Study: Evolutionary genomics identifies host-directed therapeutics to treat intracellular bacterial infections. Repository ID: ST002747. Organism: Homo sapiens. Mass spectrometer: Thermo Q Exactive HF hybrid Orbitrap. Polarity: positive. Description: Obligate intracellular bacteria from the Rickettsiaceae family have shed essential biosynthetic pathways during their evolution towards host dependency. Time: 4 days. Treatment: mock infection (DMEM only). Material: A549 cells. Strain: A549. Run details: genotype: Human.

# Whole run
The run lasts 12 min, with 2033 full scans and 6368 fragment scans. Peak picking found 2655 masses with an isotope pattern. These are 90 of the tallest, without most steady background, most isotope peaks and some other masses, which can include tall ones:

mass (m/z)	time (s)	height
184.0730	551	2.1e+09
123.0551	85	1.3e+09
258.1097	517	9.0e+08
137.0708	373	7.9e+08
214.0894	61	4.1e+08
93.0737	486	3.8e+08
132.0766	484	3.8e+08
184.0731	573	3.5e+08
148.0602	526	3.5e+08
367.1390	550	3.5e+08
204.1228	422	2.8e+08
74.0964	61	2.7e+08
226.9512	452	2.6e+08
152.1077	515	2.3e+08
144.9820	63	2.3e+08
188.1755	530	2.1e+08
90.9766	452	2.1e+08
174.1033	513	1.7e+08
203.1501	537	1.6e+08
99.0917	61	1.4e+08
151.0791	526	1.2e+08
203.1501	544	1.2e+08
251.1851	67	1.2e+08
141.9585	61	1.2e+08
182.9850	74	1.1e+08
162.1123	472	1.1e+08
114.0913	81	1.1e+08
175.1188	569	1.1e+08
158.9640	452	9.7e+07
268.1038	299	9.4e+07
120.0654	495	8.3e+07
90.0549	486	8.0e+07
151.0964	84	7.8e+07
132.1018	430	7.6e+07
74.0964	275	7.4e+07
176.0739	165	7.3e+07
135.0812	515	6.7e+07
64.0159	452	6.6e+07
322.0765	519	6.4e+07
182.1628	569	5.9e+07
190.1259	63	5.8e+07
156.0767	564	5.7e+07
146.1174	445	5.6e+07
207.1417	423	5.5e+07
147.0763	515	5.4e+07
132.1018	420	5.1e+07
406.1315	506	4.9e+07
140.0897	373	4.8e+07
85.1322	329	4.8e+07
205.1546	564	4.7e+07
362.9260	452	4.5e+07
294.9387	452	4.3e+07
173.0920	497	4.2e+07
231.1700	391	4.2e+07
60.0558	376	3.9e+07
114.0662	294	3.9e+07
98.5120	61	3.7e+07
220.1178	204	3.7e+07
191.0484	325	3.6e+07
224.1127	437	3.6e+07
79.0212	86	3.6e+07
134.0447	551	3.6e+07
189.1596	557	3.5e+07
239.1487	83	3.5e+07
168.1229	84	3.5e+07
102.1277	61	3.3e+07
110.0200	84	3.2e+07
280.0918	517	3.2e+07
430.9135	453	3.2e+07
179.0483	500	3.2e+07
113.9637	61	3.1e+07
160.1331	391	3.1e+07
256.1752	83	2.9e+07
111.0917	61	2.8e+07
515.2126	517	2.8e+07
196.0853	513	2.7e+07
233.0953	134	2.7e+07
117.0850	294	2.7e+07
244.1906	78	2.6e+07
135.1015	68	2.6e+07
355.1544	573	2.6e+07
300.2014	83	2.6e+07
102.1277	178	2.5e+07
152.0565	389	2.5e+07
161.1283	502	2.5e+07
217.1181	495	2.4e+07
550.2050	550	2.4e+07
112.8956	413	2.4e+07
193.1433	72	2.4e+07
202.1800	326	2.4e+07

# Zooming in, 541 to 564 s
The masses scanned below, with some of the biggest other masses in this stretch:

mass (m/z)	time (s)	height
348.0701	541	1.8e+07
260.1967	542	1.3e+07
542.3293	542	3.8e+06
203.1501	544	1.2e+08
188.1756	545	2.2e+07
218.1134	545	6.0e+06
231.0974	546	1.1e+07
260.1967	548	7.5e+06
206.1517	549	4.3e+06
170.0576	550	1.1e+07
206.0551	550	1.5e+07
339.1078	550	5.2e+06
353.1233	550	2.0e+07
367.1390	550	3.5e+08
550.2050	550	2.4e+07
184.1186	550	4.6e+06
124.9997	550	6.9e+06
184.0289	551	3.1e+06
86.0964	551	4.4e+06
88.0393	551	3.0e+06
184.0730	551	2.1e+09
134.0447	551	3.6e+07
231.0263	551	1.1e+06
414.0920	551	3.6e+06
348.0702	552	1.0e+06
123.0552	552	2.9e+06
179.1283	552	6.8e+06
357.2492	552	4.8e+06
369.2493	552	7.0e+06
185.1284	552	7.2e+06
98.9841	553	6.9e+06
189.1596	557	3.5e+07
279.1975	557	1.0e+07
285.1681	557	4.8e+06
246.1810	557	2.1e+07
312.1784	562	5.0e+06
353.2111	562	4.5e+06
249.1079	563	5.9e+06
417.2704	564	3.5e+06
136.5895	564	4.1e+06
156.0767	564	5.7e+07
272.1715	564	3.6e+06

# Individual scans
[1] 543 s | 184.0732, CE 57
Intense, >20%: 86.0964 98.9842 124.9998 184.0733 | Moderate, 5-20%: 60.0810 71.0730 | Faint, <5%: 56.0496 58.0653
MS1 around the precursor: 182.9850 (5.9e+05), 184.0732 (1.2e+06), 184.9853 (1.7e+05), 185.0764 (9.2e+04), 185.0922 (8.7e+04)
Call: Ion formula C5H15NO4P+; adduct and structure open. Estimated probability 1.00.
Peak assignments: 184.0733 C5H15NO4P+ (precursor) | 124.9998 C2H6O4P+ (C3H9N lost) | 98.9842 H4O4P+ (C5H11N lost) | 86.0964 C5H12N+ (H3PO4 lost) | 60.0810 C3H10N+ | 58.0653 C3H8N+ | 56.0496 C3H6N+

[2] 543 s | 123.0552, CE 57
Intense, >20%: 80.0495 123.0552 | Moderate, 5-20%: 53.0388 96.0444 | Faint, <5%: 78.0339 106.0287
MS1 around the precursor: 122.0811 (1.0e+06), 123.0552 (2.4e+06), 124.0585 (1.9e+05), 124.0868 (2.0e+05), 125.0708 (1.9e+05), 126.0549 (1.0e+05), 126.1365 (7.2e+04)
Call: Putatively Nicotinamide (C6H6N2O, [M+H]+): NC(=O)c1cccnc1. Compound class: Organoheterocyclic compounds > Pyridines and derivatives.
Peak assignments: 123.0552 C6H7N2O+ (precursor) | 106.0287 C6H4NO+ (NH3 lost) | 96.0444 C5H6NO+ (HCN lost) | 80.0495 C5H6N+ (HNCO lost) | 78.0339 C5H4N+ (CH3NO lost) | 53.0388 C4H5+ (C2H2N2O lost)

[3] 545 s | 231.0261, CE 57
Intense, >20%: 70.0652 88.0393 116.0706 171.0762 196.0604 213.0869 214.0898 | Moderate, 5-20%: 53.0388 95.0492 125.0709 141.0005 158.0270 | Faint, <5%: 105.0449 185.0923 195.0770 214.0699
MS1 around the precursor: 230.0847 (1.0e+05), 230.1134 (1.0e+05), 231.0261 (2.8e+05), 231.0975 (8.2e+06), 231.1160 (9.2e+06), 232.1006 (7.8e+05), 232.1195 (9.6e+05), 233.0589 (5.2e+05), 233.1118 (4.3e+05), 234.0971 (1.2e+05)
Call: Tentatively 1-(benzenesulfonyl)-3-methylthiourea, CNC(=S)NS(=O)(=O)c1ccccc1 (C8H10N2O2S2, [M+H]+). A better scan would help confirm this. Estimated probability 0.62. The spectrum may be mixed.
Candidates for C8H10N2O2S2 [M+H]+, with the chance of each: 1-(benzenesulfonyl)-3-methylthiourea, CNC(=S)NS(=O)(=O)c1ccccc1, p=0.62 | not listed, p=0.38
Peak assignments: 158.0270 C6H8NO2S+ (C2H3NS lost) | 141.0005 C6H5O2S+ (C2H6N2S lost) | 125.0709 C6H9N2O+ | 105.0449 C6H5N2+ | 95.0492 C6H7O+ | 88.0393 C3H6NO2+ | 70.0652 C4H8N+ | 53.0388 C4H5+

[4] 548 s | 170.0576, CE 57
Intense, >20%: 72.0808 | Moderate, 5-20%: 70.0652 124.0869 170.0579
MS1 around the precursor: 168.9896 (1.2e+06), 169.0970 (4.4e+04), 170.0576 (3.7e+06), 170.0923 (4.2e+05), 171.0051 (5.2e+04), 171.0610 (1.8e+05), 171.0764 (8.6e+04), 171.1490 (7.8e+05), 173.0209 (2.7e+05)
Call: Likely Demanyl phosphate, CN(C)CCOP(=O)(O)O (C4H12NO4P, [M+H]+). Estimated probability 0.80. Class: Organic phosphoric acids and derivatives.
Candidates for C4H12NO4P [M+H]+, with the chance of each: Demanyl phosphate, CN(C)CCOP(=O)(O)O, p=0.80 | not listed, p=0.20
Peak assignments: 170.0579 C4H13NO4P+ (precursor) | 72.0808 C4H10N+ from *CCN(C)C | 70.0652 C4H8N+

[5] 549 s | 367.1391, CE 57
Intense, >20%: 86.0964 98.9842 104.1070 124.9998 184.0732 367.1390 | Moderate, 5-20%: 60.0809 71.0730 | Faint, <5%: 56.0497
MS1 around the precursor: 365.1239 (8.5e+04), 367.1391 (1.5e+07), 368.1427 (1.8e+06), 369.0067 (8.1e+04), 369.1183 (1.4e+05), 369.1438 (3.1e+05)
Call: Elutes with scan 1, and the two masses fit one molecule, C5H14NO4P, as [M+H]+ there and [2M+H]+ here. That would make the ion C10H29N2O8P2+.
Peak assignments: 367.1390 C10H29N2O8P2+ (precursor) | 184.0732 C5H15NO4P+ | 124.9998 C2H6O4P+ | 104.1070 C5H14NO+ | 98.9842 H4O4P+ | 86.0964 C5H12N+ | 60.0809 C3H10N+

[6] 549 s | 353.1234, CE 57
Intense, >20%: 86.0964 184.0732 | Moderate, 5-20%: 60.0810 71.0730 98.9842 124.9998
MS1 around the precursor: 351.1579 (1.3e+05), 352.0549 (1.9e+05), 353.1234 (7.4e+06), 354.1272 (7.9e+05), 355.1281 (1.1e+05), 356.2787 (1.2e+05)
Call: Low-mass fragments fit 86.0964 C5H12N+, 60.0810 C3H10N+.

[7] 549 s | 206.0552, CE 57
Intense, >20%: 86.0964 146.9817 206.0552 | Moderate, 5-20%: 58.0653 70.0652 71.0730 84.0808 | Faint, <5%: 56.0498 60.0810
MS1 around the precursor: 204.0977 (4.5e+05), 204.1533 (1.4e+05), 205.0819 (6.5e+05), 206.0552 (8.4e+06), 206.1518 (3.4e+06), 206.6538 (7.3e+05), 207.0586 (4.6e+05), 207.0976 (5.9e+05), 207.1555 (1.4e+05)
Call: Appears at about the same time as scan 1, and together they fit one molecule, C5H14NO4P, as [M+H]+ there and [M+Na]+ here. Likely Phosphocholine, C[N+](C)(C)CCOP(=O)([O-])O (C5H14NO4P, [M+Na]+). Estimated probability 0.86. Class: Organic phosphoric acids and derivatives.
Candidates for C5H14NO4P [M+Na]+, with the chance of each: Phosphocholine, C[N+](C)(C)CCOP(=O)([O-])O, p=0.86 | not listed, p=0.14
Peak assignments: 206.0552 C5H14NNaO4P+ (precursor) | 146.9817 C2H5NaO4P+ (C3H9N lost) | 86.0964 C5H12N+ | 84.0808 C5H10N+ | 70.0652 C4H8N+ | 60.0810 C3H10N+ protonated trimethylamine | 58.0653 C3H8N+ dimethyliminium

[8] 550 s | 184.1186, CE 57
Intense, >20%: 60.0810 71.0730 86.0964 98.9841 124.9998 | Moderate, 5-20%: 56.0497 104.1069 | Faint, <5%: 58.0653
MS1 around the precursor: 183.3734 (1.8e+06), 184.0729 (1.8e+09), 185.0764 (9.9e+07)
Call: Low-mass fragments fit 104.1069 C5H14NO+, 60.0810 C3H10N+. The spectrum may be mixed.

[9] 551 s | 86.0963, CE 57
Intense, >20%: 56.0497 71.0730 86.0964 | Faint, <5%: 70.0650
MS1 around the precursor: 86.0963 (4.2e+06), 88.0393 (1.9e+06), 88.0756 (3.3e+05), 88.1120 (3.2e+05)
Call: Elutes with scan 7, which has this ion among its fragments, so it may be a piece broken off in the ion source. From this scan alone: C5H12N+; most likely C5H11N as [M+H]+. No structure assigned. A better scan would help confirm this. Estimated probability 0.82.
Candidates, with the chance of each: diethyl(methanidylidene)azanium, [CH-]=[N+](CC)CC as [M+H]+, p=0.11 | n,n,n-trimethylethenaminium, C=C[N+](C)(C)C as [M]+, p=0.08 | 2-ethyl-1-methylaziridine, CCC1CN1C as [M+H]+, p=0.05 | not listed, p=0.76
Peak assignments: 86.0964 C5H12N+ (precursor) | 56.0497 C3H6N+ (C2H6 lost)

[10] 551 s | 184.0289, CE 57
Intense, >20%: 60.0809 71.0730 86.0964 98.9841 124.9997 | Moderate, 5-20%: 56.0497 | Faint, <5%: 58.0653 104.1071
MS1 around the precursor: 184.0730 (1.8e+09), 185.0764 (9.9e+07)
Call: Low-mass fragments fit 60.0809 C3H10N+, 56.0497 C3H6N+. The spectrum may be mixed.

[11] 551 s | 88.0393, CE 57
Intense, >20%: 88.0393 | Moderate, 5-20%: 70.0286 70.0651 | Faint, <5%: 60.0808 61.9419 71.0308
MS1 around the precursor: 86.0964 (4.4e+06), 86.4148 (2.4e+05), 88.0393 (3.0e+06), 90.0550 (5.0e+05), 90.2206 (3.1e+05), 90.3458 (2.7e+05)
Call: Ion formula C3H6NO2+; adduct and structure open. Possibly formed in the source.

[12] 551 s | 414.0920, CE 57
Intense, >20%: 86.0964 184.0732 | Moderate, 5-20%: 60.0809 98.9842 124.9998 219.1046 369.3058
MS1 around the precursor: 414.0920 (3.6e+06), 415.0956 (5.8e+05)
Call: Low-mass fragments fit 86.0964 C5H12N+, 60.0809 C3H10N+.

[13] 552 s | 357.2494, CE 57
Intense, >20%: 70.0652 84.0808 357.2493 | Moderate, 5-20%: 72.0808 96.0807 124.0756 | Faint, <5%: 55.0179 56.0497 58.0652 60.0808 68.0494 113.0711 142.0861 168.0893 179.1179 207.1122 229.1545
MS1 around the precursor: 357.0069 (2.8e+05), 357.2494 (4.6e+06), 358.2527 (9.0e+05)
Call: Ion formula probably C17H33N4O4+. A better scan would help confirm this. Estimated probability 0.80.
Peak assignments: 357.2493 C17H33N4O4+ (precursor) | 229.1545 C11H21N2O3+ | 179.1179 C10H15N2O+ | 142.0861 C7H12NO2+ | 124.0756 C7H10NO+ | 113.0711 C5H9N2O+ | 96.0807 C6H10N+ | 84.0808 C5H10N+ | 72.0808 C4H10N+ | 70.0652 C4H8N+ | 60.0808 C3H10N+ | 58.0652 C3H8N+ | 56.0497 C3H6N+

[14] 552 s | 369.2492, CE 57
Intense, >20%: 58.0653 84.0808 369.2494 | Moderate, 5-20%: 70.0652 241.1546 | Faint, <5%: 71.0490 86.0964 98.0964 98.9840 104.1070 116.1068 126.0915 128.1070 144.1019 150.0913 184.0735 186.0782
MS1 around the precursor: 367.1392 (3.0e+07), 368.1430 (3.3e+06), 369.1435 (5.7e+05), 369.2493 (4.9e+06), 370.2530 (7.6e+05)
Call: Ion formula probably C18H33N4O4+. Estimated probability 0.77.
Peak assignments: 369.2494 C18H33N4O4+ (precursor) | 241.1546 C12H21N2O3+ | 144.1019 C7H14NO2+ | 128.1070 C7H14NO+ | 116.1068 C6H14NO+ | 104.1070 C5H14NO+ | 86.0964 C5H12N+ | 84.0808 C5H10N+ | 70.0652 C4H8N+ | 58.0653 C3H8N+

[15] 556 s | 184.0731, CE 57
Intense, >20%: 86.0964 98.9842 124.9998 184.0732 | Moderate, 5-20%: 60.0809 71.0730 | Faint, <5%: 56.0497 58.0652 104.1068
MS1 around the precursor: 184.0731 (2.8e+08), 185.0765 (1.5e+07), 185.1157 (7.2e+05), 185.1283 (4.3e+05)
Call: Comes out with scan 7, and the two masses fit one molecule, C5H14NO4P, as [M+Na]+ there and [M+H]+ here. That would make the ion C5H15NO4P+.
Peak assignments: 184.0732 C5H15NO4P+ (precursor) | 124.9998 C2H6O4P+ (C3H9N lost) | 104.1068 C5H14NO+ (HPO3 lost) | 98.9842 H4O4P+ (C5H11N lost) | 86.0964 C5H12N+ (H3PO4 lost) | 60.0809 C3H10N+ | 58.0652 C3H8N+ | 56.0497 C3H6N+

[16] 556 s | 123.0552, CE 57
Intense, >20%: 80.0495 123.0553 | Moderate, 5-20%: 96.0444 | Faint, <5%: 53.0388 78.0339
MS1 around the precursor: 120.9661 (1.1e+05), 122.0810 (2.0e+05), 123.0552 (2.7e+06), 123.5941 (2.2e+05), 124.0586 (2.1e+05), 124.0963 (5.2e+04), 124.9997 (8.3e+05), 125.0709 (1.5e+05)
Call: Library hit: Nicotinamide; C6H6N2O; [M+H]+; NC(=O)c1cccnc1. Compound class: Pyridines and derivatives.
Peak assignments: 123.0553 C6H7N2O+ (precursor) | 96.0444 C5H6NO+ (HCN lost) | 80.0495 C5H6N+ (HNCO lost) | 78.0339 C5H4N+ (CH3NO lost) | 53.0388 C4H5+ (C2H2N2O lost)

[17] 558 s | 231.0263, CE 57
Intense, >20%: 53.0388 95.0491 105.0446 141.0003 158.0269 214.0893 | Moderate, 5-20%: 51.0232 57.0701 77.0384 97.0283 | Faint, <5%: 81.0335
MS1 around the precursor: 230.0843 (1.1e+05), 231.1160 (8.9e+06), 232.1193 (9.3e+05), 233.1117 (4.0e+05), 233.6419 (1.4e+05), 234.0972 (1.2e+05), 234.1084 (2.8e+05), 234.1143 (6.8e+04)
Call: Ion formula probably C8H11N2O2S2+. Estimated probability 0.83. The spectrum may be mixed.
Peak assignments: 158.0269 C6H8NO2S+ (C2H3NS lost) | 141.0003 C6H5O2S+ (C2H6N2S lost) | 105.0446 C6H5N2+ | 97.0283 C5H5O2+ | 95.0491 C6H7O+ | 77.0384 C6H5+ | 57.0701 C4H9+ | 53.0388 C4H5+ | 51.0232 C4H3+

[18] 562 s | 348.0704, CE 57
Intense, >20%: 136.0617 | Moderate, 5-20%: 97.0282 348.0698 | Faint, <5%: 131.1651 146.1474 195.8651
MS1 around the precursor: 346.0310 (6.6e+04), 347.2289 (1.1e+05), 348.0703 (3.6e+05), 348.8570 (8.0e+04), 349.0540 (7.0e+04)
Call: C10H15N5O7P+; most likely C10H14N5O7P as [M+H]+. No structure assigned. Estimated probability 0.77.
Candidates for C10H14N5O7P [M+H]+, with the chance of each: adenosine 5'-monophosphate, Nc1ncnc2c1ncn2C1OC(COP(=O)(O)O)C(O)C1O, p=0.44 | 2'-Adenylic acid, Nc1ncnc2c1ncn2C1OC(CO)C(O)C1OP(=O)(O)O, p=0.11 | 3'-AMP, Nc1ncnc2c1ncn2C1OC(CO)C(OP(=O)(O)O)C1O, p=0.04 | N=c1ncn(C2OC(COP(=O)(O)O)C(O)C2O)c2nc[nH]c12, p=0.04 | Alpha-adenosine monophosphate, Nc1ncnc2ncn(C3OC(COP(=O)(O)O)C(O)C3O)c12, p=0.03 | not listed, p=0.34
Peak assignments: 348.0698 C10H15N5O7P+ (precursor) | 136.0617 C5H6N5+ | 97.0282 C5H5O2+

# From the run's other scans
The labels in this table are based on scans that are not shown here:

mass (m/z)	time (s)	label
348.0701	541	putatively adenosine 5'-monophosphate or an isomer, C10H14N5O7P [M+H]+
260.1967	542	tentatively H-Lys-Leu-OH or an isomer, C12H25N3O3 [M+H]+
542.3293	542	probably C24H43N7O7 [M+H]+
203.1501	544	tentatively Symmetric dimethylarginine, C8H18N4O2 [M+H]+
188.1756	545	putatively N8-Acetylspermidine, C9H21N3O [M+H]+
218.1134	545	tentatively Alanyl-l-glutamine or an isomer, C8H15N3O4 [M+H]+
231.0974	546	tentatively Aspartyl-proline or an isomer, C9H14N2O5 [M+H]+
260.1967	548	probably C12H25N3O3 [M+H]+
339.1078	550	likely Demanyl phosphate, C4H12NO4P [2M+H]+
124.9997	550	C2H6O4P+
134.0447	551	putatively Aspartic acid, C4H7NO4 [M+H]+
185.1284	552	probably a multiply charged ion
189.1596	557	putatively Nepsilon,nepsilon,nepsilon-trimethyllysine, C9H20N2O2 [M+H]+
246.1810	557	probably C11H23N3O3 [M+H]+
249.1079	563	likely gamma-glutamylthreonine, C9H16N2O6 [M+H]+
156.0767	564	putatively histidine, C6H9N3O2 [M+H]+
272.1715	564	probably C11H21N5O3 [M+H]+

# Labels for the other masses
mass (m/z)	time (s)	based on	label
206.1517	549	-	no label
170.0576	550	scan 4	likely Demanyl phosphate, C4H12NO4P [M+H]+
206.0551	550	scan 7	likely Phosphocholine, C5H14NO4P [M+Na]+
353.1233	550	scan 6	no label
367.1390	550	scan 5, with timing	probably [2M+H]+ of the molecule that gives 206.0551 (likely Phosphocholine)
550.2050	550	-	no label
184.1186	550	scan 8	no label
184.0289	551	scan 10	no label
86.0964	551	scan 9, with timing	C5H12N+, probably an in-source fragment of the molecule that gives 206.0551 (likely Phosphocholine)
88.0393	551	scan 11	probably C3H6NO2+
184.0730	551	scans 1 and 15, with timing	probably [M+H]+ of the molecule that gives 206.0551 (likely Phosphocholine)
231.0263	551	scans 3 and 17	tentatively 1-(benzenesulfonyl)-3-methylthiourea, C8H10N2O2S2 [M+H]+ (the spectrum may be mixed)
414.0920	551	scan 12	no label
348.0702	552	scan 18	probably C10H14N5O7P [M+H]+
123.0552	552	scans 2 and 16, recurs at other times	putatively Nicotinamide, C6H6N2O [M+H]+ (perhaps background, or a peak's tail)
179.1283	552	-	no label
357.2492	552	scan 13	tentatively C17H33N4O4+
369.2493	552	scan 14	tentatively C18H33N4O4+
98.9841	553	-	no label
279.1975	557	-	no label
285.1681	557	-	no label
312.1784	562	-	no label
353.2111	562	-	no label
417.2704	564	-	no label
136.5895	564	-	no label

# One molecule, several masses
- At 550 s, 4 masses probably come from one molecule, likely Phosphocholine (C5H14NO4P): 206.0551 [M+Na]+, 184.0730 [M+H]+, 367.1390 [2M+H]+ and 86.0964 fragment.